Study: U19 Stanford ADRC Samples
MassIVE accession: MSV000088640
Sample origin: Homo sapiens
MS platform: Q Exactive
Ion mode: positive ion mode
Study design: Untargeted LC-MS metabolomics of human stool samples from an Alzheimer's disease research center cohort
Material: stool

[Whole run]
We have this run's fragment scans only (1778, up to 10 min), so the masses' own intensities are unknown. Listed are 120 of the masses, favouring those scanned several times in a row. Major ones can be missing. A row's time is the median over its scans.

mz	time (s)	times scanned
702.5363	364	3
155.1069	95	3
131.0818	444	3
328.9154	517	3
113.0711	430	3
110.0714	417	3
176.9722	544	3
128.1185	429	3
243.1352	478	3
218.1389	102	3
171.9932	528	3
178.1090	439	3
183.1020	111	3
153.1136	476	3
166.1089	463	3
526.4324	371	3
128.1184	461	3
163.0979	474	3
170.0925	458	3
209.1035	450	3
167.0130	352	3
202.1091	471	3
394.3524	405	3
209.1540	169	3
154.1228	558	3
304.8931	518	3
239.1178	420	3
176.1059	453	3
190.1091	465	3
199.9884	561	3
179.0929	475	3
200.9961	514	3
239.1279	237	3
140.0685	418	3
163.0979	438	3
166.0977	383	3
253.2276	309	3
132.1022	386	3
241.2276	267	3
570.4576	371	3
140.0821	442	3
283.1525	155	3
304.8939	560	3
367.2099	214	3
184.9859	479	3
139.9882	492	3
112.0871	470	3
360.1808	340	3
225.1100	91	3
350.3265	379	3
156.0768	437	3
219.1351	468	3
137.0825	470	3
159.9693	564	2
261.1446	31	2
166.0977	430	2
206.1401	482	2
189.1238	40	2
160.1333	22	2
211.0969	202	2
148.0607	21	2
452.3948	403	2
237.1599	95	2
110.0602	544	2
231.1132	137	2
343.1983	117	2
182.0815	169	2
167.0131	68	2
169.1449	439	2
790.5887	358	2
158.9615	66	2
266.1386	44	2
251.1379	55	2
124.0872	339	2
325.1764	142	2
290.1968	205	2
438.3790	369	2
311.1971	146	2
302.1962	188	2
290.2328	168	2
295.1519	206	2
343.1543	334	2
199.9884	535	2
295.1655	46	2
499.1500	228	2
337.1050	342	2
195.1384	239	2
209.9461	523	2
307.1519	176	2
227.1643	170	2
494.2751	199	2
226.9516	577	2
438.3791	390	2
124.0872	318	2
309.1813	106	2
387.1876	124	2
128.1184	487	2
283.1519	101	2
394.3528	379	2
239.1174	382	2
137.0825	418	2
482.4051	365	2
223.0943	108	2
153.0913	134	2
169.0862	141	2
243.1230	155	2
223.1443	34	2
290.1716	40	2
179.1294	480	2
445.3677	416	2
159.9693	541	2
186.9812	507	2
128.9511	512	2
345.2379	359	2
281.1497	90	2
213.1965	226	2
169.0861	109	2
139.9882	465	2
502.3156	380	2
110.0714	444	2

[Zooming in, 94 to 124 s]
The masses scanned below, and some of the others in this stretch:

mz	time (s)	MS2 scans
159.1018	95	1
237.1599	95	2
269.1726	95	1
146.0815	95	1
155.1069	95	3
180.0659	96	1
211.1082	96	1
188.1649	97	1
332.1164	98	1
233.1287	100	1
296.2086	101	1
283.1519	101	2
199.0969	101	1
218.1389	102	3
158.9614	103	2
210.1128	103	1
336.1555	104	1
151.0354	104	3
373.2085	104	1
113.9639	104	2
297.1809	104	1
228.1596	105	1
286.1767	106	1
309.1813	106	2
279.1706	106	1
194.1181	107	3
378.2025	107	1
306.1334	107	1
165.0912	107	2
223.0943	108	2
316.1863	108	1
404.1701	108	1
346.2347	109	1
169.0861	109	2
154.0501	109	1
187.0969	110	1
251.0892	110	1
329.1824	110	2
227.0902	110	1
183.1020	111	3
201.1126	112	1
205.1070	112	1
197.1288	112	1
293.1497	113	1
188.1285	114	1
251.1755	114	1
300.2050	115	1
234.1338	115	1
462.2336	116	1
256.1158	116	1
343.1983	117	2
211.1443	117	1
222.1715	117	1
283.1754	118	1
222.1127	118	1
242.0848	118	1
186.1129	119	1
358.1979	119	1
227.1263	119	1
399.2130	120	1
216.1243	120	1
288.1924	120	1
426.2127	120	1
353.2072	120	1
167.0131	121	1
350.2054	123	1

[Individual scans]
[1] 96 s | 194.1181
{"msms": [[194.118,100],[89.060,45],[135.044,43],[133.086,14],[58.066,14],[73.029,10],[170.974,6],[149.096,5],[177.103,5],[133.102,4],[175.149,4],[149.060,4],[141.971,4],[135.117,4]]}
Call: The ion is C11H16NO2+. A better scan would help confirm this.
Peaks:
194.118 C11H16NO2+ precursor
149.096 C10H13O+ (CH3NO lost)
149.060 C9H9O2+ (C2H7N lost)
135.117 C10H15+ (CHNO2 lost)
135.044 C8H7O2+ (C3H9N lost)
133.102 C10H13+ (CH3NO2 lost)
73.029 C3H5O2+ (C8H11N lost)
58.066 C3H8N+ (C8H8O2 lost)

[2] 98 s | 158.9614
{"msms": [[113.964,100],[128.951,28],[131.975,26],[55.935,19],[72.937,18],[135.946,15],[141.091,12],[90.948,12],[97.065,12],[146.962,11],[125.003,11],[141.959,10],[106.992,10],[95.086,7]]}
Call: Likely salt cluster ion.

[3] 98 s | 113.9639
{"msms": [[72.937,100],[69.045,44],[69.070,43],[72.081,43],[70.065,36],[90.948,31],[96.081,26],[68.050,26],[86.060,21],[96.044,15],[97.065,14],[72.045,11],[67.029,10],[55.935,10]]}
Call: Reads as iron adduct ion (FeC2H4NO+).

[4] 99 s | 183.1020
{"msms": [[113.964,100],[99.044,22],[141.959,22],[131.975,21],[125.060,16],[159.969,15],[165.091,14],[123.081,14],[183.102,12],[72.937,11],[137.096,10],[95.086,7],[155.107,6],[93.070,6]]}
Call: Likely formula C10H14O3 ([M+H]+, ion C10H15O3+). Much of the strong signal is not assigned to this ion.

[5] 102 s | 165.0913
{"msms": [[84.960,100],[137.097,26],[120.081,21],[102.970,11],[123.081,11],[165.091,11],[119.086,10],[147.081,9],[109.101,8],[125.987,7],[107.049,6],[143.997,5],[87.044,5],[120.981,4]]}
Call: Elutes with scan 4, and the two masses fit one molecule, C10H14O3, as [M+H]+ there and [M+H-H2O]+ here. Without that clue: Mass differences fit CO to 137.097, C2H2O to 123.081. Small ions: 137.097 C9H13O+, 123.081 C8H11O+, 120.081 C8H10N+, 119.086 C9H11+, 109.101 C8H13+, 107.049 C7H7O+. Commonly read as 120.081 (phenylalanine immonium), though other structures fit.

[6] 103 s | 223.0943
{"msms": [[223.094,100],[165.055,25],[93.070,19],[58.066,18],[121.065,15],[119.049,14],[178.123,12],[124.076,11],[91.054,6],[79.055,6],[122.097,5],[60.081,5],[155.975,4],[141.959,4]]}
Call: Likely formula C10H16O4 ([M+Na]+, ion C10H16NaO4+).

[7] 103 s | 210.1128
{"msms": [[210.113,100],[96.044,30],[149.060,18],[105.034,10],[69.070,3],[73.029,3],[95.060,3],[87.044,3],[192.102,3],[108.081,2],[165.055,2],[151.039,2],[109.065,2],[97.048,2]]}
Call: The ion is C11H16NO3+.
Peaks:
210.113 C11H16NO3+ precursor
192.102 C11H14NO2+ (H2O lost)
165.055 C9H9O3+ (C2H7N lost)
151.039 C8H7O3+ (C3H9N lost)
149.060 C9H9O2+ (C2H7NO lost)
109.065 C7H9O+ (C4H7NO2 lost)
108.081 C7H10N+ (C4H6O3 lost)
105.034 C7H5O+ (C4H11NO2 lost)
96.044 C5H6NO+ (C6H10O2 lost)
87.044 C4H7O2+ (C7H9NO lost)
73.029 C3H5O2+ (C8H11NO lost)
69.070 C5H9+ (C6H7NO3 lost)

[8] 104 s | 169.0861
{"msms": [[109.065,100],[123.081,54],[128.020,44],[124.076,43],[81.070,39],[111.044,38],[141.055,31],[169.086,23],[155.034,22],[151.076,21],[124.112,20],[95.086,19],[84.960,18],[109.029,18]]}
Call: Likely formula C9H12O3 ([M+H]+, ion C9H13O3+).
Peaks:
169.086 C9H13O3+ precursor
151.076 C9H11O2+ (H2O lost)
141.055 C7H9O3+ (C2H4 lost)
123.081 C8H11O+ (CH2O2 lost)
111.044 C6H7O2+ (C3H6O lost)
109.065 C7H9O+ (C2H4O2 lost)
109.029 C6H5O2+ (C3H8O lost)
95.086 C7H11+ (C2H2O3 lost)
81.070 C6H9+ (C3H4O3 lost)

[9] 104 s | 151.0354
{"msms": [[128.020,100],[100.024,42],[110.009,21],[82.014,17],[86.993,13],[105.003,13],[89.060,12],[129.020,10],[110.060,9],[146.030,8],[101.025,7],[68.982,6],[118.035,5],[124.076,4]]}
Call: Reads as magnesium adduct ion (MgC5H7N2O2+).

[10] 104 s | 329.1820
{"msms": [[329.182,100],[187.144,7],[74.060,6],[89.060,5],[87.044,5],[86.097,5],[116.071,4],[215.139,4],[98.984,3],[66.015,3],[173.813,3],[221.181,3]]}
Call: Tentative composition C14H25N4O5+. A better scan would help confirm this.
Chance of each structure for C14H24N4O5 [M+H]+:
CC(N)C(=O)NC(C)C(=O)NC(C)C(=O)N1CCCC1C(=O)O (0.22)
Asn-Val-Pro, CC(C)C(NC(=O)C(N)CC(N)=O)C(=O)N1CCCC1C(=O)O (0.05)
not listed (0.73)
Peaks:
329.182 C14H25N4O5+ precursor
215.139 C10H19N2O3+ (C4H6N2O2 lost)
187.144 C9H19N2O2+ (C5H6N2O3 lost)
116.071 C5H10NO2+
89.060 C4H9O2+
87.044 C4H7O2+
86.097 C5H12N+
74.060 C3H8NO+

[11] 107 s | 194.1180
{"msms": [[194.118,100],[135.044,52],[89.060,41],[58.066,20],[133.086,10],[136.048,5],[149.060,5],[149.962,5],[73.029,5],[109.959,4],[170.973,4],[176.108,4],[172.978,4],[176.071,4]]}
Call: Tentative composition C11H16NO2+.
Chance of each structure for C11H16NO2 [M]+:
(3-carboxyphenyl)methyl-trimethylazanium, C[N+](C)(C)Cc1cccc(C(=O)O)c1 (0.30)
(4-carboxyphenyl)methyl-trimethylazanium, C[N+](C)(C)Cc1ccc(C(=O)O)cc1 (0.05)
not listed (0.65)
Peaks:
194.118 C11H16NO2+ precursor
176.108 C11H14NO+ (H2O lost)
149.060 C9H9O2+ (C2H7N lost)
135.044 C8H7O2+ (C3H9N lost)
73.029 C3H5O2+ (C8H11N lost)
58.066 C3H8N+ (C8H8O2 lost)

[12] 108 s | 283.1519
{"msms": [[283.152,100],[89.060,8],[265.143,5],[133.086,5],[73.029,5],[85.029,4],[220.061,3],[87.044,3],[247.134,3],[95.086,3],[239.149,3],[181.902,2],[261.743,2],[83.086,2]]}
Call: Tentative composition C13H24NaO5+. This ion alone may not settle the call.

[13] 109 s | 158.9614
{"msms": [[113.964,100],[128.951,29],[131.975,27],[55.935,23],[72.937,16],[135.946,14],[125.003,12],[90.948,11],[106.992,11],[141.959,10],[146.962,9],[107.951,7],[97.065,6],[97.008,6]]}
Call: Likely salt cluster ion.

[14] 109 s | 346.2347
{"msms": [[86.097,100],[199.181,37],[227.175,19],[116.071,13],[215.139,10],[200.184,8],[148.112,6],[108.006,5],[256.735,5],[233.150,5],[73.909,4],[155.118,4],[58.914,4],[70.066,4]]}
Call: Likely formula C16H31N3O5 ([M+H]+, ion C16H32N3O5+). Class: Polypeptides.
Peaks:
233.150 C10H21N2O4+ (C6H11NO lost)
227.175 C12H23N2O2+ (C4H9NO3 lost)
215.139 C10H19N2O3+ (C6H13NO2 lost)
199.181 C11H23N2O+ (C5H9NO4 lost)
155.118 C8H15N2O+ (C8H17NO4 lost)
148.112 C10H14N+
116.071 C5H10NO2+
86.097 C5H12N+

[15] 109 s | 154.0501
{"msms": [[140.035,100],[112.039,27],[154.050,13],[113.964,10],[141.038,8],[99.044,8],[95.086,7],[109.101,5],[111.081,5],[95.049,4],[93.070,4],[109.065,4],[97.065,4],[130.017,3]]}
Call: Likely formula C7H7NO3 ([M+H]+, ion C7H8NO3+).
Peaks:
154.050 C7H8NO3+ precursor
140.035 C6H6NO3+ (CH2 lost)
112.039 C5H6NO2+ (C2H2O lost)
99.044 C5H7O2+ (C2HNO lost)
95.049 C6H7O+ (CHNO2 lost)

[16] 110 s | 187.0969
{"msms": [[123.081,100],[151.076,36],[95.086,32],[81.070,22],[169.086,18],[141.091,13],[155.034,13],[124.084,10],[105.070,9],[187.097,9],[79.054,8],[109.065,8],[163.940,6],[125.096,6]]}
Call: The ion is C9H15O4+.
Peaks:
187.097 C9H15O4+ precursor
169.086 C9H13O3+ (H2O lost)
151.076 C9H11O2+ (2 H2O lost)
141.091 C8H13O2+ (CH2O2 lost)
125.096 C8H13O+ (CH2O3 lost)
123.081 C8H11O+ (CH2O2 + H2O lost)
109.065 C7H9O+ (C2H6O3 lost)
105.070 C8H9+
95.086 C7H11+ (C2H4O4 lost)
81.070 C6H9+ (C3H6O4 lost)
79.054 C6H7+ (C3H8O4 lost)

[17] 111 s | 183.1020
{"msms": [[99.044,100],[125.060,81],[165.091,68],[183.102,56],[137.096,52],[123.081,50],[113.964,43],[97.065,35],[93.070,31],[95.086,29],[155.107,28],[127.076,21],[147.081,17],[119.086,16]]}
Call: The ion is C10H15O3+.
Peaks:
183.102 C10H15O3+ precursor
165.091 C10H13O2+ (H2O lost)
155.107 C9H15O2+ (CO lost)
147.081 C10H11O+ (2 H2O lost)
137.096 C9H13O+ (CH2O2 lost)
127.076 C7H11O2+ (C3H4O lost)
125.060 C7H9O2+ (C3H6O lost)
123.081 C8H11O+ (C2H4O2 lost)
119.086 C9H11+ (CH2O2 + H2O lost)
99.044 C5H7O2+ (C5H8O lost)
97.065 C6H9O+ (C4H6O2 lost)
95.086 C7H11+ (C3H4O3 lost)
93.070 C7H9+ (C3H6O3 lost)

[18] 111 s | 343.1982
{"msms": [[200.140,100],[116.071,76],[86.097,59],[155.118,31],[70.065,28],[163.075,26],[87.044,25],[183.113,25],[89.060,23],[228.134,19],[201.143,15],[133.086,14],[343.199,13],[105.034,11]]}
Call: Likely formula C15H26N4O5 ([M+H]+, ion C15H27N4O5+). Class: Carboxylic acids and derivatives.
Chance of each structure for C15H26N4O5 [M+H]+:
Asn-Ile-Pro, CCC(C)C(NC(=O)C(N)CC(N)=O)C(=O)N1CCCC1C(=O)O (0.27)
Asn-Leu-Pro, CC(C)CC(NC(=O)C(N)CC(N)=O)C(=O)N1CCCC1C(=O)O (0.09)
not listed (0.64)
Peaks:
343.199 C15H27N4O5+ precursor
228.134 C10H18N3O3+ (C5H9NO2 lost)
200.140 C9H18N3O2+ (C6H9NO3 lost)
183.113 C9H15N2O2+ (C6H12N2O3 lost)
163.075 C10H11O2+ (C5H16N4O3 lost)
155.118 C8H15N2O+ (C7H12N2O4 lost)
133.086 C6H13O3+
116.071 C5H10NO2+
105.034 C7H5O+
89.060 C4H9O2+
87.044 C4H7O2+
86.097 C5H12N+
70.065 C4H8N+

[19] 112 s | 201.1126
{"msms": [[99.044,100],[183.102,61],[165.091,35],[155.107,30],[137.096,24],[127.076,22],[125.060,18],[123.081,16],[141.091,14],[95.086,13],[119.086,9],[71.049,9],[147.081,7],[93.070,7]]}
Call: Comes out with scan 6, and the two masses fit one molecule, C10H16O4, as [M+Na]+ there and [M+H]+ here. So this ion is probably C10H17O4+.
Peaks:
183.102 C10H15O3+ (H2O lost)
165.091 C10H13O2+ (2 H2O lost)
155.107 C9H15O2+ (CH2O2 lost)
147.081 C10H11O+ (3 H2O lost)
141.091 C8H13O2+ (C2H4O2 lost)
137.096 C9H13O+ (CH2O2 + H2O lost)
127.076 C7H11O2+ (C3H6O2 lost)
125.060 C7H9O2+ (C3H8O2 lost)
123.081 C8H11O+ (C2H6O3 lost)
119.086 C9H11+
99.044 C5H7O2+ (C5H10O2 lost)
95.086 C7H11+ (C3H6O4 lost)
93.070 C7H9+ (C3H8O4 lost)
71.049 C4H7O+ (C6H10O3 lost)

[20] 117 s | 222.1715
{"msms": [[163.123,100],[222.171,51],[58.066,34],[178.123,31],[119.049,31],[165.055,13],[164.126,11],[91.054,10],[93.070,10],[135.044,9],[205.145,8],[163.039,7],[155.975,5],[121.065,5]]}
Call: Tentative composition C11H20N5+.
Peaks:
222.171 C11H20N5+ precursor
205.145 C11H17N4+ (NH3 lost)
163.123 C10H15N2+ (CH5N3 lost)
93.070 C7H9+ (C4H11N5 lost)
91.054 C7H7+ (C4H13N5 lost)
58.066 C3H8N+ (C8H12N4 lost)

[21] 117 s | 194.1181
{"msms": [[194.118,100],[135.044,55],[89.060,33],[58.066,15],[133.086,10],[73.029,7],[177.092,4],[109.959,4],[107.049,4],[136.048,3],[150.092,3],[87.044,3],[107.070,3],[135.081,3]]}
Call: Tentative composition C11H16NO2+.
Chance of each structure for C11H16NO2 [M]+:
(3-carboxyphenyl)methyl-trimethylazanium, C[N+](C)(C)Cc1cccc(C(=O)O)c1 (0.29)
(4-carboxyphenyl)methyl-trimethylazanium, C[N+](C)(C)Cc1ccc(C(=O)O)cc1 (0.05)
not listed (0.66)
Peaks:
194.118 C11H16NO2+ precursor
177.092 C11H13O2+ (NH3 lost)
150.092 C9H12NO+ (C2H4O lost)
135.081 C9H11O+ (C2H5NO lost)
135.044 C8H7O2+ (C3H9N lost)
107.049 C7H7O+ (C4H9NO lost)
87.044 C4H7O2+ (C7H9N lost)
73.029 C3H5O2+ (C8H11N lost)
58.066 C3H8N+ (C8H8O2 lost)

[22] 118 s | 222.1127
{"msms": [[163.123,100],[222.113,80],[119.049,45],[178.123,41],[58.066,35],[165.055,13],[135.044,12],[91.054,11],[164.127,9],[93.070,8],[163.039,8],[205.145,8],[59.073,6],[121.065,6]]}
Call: Tentative composition C12H16NO3+.
Peaks:
222.113 C12H16NO3+ precursor
178.123 C11H16NO+ (CO2 lost)
165.055 C9H9O3+ (C3H7N lost)
163.039 C9H7O3+ (C3H9N lost)
135.044 C8H7O2+ (C4H9NO lost)
121.065 C8H9O+ (C4H7NO2 lost)
119.049 C8H7O+ (C4H9NO2 lost)
93.070 C7H9+ (C5H7NO3 lost)
91.054 C7H7+ (C5H9NO3 lost)
58.066 C3H8N+ (C9H8O3 lost)

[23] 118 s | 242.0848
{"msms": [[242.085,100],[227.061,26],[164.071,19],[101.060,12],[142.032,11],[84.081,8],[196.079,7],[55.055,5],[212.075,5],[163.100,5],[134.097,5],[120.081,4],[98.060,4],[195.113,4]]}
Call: Likely formula C11H15NO3S ([M+H]+, ion C11H16NO3S+).
Peaks:
242.085 C11H16NO3S+ precursor
227.061 C10H13NO3S+•
212.075 C10H14NO2S+ (CH2O lost)
196.079 C10H14NOS+ (CH2O2 lost)
164.071 C9H10NO2+ (C2H6OS lost)
163.100 C10H13NO+•
142.032 C6H8NOS+ (C5H8O2 lost)
134.097 C9H12N+ (C2H4O3S lost)
120.081 C8H10N+ (C3H6O3S lost)
101.060 C5H9O2+ (C6H7NOS lost)
98.060 C5H8NO+ (C6H8O2S lost)
84.081 C5H10N+ (C6H6O3S lost)
55.055 C4H7+ (C7H9NO3S lost)

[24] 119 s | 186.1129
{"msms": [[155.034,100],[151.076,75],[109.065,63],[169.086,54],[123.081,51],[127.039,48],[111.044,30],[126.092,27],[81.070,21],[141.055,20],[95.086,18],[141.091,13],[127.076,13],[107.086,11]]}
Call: The ion is C9H16NO3+.
Peaks:
169.086 C9H13O3+ (NH3 lost)
151.076 C9H11O2+ (H2O + NH3 lost)
141.091 C8H13O2+ (CH3NO lost)
141.055 C7H9O3+ (C2H7N lost)
127.076 C7H11O2+ (C2H5NO lost)
127.039 C6H7O3+ (C3H9N lost)
126.092 C7H12NO+ (C2H4O2 lost)
123.081 C8H11O+ (CH5NO2 lost)
111.044 C6H7O2+ (C3H9NO lost)
109.065 C7H9O+ (C2H7NO2 lost)
107.086 C8H11+ (CH5NO3 lost)
95.086 C7H11+ (C2H5NO3 lost)
81.070 C6H9+ (C3H7NO3 lost)

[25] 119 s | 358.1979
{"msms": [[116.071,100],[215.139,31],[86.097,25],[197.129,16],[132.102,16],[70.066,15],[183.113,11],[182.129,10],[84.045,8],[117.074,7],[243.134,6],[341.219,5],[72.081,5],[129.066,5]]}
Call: [M+H]+ of C16H27N3O6; a weak lead is Glu-Leu-Pro, CC(C)CC(NC(=O)C(N)CCC(=O)O)C(=O)N1CCCC1C(=O)O or something close to it. Class: Carboxylic acids and derivatives.
Chance of each structure for C16H27N3O6 [M+H]+:
Glu-Leu-Pro, CC(C)CC(NC(=O)C(N)CCC(=O)O)C(=O)N1CCCC1C(=O)O (0.40)
Glu-Ile-Pro, CCC(C)C(NC(=O)C(N)CCC(=O)O)C(=O)N1CCCC1C(=O)O (0.05)
not listed (0.55)
Peaks:
243.134 C11H19N2O4+ (C5H9NO2 lost)
215.139 C10H19N2O3+ (C6H9NO3 lost)
197.129 C10H17N2O2+ (C6H11NO4 lost)
183.113 C9H15N2O2+ (C7H13NO4 lost)
182.129 C9H16N3O+ (C7H12O5 lost)
132.102 C6H14NO2+
129.066 C5H9N2O2+
116.071 C5H10NO2+
86.097 C5H12N+
84.045 C4H6NO+
72.081 C4H10N+
70.066 C4H8N+

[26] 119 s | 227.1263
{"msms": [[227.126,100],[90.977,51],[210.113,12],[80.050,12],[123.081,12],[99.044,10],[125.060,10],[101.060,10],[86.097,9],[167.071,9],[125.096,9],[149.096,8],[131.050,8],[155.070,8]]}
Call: Small ions: 155.070 C8H11O3+, 149.096 C10H13O+, 125.096 C8H13O+, 125.060 C7H9O2+, 123.081 C8H11O+, 101.060 C5H9O2+, 99.044 C5H7O2+, 86.097 C5H12N+, 80.050 C5H6N+. Commonly read as 86.097 (leucine or isoleucine immonium), though other structures fit.

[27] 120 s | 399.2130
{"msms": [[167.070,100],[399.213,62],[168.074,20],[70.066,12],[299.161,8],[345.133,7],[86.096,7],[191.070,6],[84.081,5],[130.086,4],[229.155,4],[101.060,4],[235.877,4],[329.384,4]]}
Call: Candidate ion formulas, none certain: C19H31N2O7+, score 0.57. Under C19H31N2O7+: fragments: 299.161 C14H23N2O5+, 191.070 C11H11O3+, 167.070 C9H11O3+, 86.096 C5H12N+, 84.081 C5H10N+, 70.066 C4H8N+.

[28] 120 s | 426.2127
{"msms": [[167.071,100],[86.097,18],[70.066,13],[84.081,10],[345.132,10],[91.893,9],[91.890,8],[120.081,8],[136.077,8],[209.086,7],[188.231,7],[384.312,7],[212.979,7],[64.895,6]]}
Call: Likely formula C21H28O8 ([M+NH4]+, ion C21H32NO8+).
Peaks:
167.071 C9H11O3+

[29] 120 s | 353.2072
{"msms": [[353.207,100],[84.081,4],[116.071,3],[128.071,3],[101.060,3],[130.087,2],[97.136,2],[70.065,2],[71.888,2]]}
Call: Tentative composition C18H29N2O5+.
Peaks:
353.207 C18H29N2O5+ precursor
130.087 C6H12NO2+
128.071 C6H10NO2+
116.071 C5H10NO2+
101.060 C5H9O2+
84.081 C5H10N+
70.065 C4H8N+

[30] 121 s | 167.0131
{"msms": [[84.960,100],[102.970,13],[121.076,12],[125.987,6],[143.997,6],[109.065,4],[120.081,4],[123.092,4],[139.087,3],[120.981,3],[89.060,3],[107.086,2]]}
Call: Likely inorganic or metal-containing ion.

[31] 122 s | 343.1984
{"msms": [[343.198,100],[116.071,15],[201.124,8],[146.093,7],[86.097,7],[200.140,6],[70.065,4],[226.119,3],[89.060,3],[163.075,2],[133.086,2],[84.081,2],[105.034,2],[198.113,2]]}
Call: Likely formula C15H26N4O5 ([M+H]+, ion C15H27N4O5+).
Peaks:
343.198 C15H27N4O5+ precursor
226.119 C10H16N3O3+ (C5H11NO2 lost)
201.124 C9H17N2O3+ (C6H10N2O2 lost)
200.140 C9H18N3O2+ (C6H9NO3 lost)
198.113 C10H16NO3+ (C5H11N3O2 lost)
163.075 C10H11O2+ (C5H16N4O3 lost)
146.093 C5H12N3O2+ (C10H15NO3 lost)
133.086 C6H13O3+
116.071 C5H10NO2+
105.034 C7H5O+
89.060 C4H9O2+
86.097 C5H12N+
84.081 C5H10N+
70.065 C4H8N+

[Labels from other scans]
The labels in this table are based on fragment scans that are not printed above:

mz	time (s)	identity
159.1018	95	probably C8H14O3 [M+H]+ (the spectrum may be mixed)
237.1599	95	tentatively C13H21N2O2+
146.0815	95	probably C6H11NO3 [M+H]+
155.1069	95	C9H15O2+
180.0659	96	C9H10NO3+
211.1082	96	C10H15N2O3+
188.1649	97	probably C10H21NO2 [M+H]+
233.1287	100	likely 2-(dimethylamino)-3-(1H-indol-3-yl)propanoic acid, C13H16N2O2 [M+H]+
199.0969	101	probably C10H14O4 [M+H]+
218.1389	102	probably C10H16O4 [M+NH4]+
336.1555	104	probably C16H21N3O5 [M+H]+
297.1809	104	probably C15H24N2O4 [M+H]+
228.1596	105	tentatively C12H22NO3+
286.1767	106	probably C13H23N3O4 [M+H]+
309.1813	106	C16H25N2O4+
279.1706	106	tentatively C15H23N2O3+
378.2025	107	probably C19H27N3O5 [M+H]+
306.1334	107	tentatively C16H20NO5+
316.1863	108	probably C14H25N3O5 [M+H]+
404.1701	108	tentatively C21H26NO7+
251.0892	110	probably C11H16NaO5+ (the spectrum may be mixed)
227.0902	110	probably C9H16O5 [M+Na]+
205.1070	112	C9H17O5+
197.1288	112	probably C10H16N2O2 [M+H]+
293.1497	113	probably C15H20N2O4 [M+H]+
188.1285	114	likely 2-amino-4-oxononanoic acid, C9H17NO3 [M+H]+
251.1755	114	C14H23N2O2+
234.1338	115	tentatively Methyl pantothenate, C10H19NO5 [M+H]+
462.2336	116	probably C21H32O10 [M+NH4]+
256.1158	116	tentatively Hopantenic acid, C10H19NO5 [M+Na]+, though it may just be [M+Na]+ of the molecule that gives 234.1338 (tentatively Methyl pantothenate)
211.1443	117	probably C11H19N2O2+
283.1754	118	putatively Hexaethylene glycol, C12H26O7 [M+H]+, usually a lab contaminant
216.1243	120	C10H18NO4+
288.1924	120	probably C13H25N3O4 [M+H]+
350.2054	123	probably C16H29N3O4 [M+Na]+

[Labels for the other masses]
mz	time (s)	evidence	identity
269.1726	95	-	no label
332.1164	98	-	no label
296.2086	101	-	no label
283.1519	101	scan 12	tentatively C13H24NaO5+
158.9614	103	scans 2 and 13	probably a salt cluster ion
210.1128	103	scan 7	C11H16NO3+
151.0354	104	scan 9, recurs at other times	probably a magnesium adduct ion (perhaps background, or a peak's tail)
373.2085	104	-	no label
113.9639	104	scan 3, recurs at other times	probably an iron adduct ion (perhaps background, or a peak's tail)
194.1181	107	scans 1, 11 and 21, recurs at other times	probably C11H16NO2+ (perhaps background, or a peak's tail)
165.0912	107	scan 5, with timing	probably [M+H-2H2O]+ of the molecule that gives 218.1389 (C10H16O4)
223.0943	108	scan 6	probably C10H16O4 [M+Na]+
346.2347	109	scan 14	probably C16H31N3O5 [M+H]+
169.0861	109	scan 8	probably C9H12O3 [M+H]+
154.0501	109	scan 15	probably C7H7NO3 [M+H]+
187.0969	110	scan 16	C9H15O4+
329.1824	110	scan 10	tentatively C14H25N4O5+
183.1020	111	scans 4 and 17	probably C10H14O3 [M+H]+ (the spectrum may be mixed)
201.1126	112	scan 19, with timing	probably [M+H]+ of the molecule that gives 223.0943 (C10H16O4)
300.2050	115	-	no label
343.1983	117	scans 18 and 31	probably C15H26N4O5 [M+H]+
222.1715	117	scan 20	tentatively C11H20N5+
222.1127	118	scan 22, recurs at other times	tentatively C12H16NO3+ (perhaps background, or a peak's tail)
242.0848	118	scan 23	probably C11H15NO3S [M+H]+
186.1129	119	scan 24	C9H16NO3+
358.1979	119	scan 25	tentatively Glu-Leu-Pro or an isomer, C16H27N3O6 [M+H]+
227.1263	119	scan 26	no label
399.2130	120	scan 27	no label
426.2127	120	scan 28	probably C21H28O8 [M+NH4]+
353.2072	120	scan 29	tentatively C18H29N2O5+
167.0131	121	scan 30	probably an inorganic or metal-containing ion

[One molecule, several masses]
- At 102 s, 2 masses probably come from one molecule, C10H16O4: 218.1389 [M+NH4]+ and 165.0912 [M+H-2H2O]+.
- At 108 s, 2 masses probably come from one molecule, C10H16O4: 223.0943 [M+Na]+ and 201.1126 [M+H]+.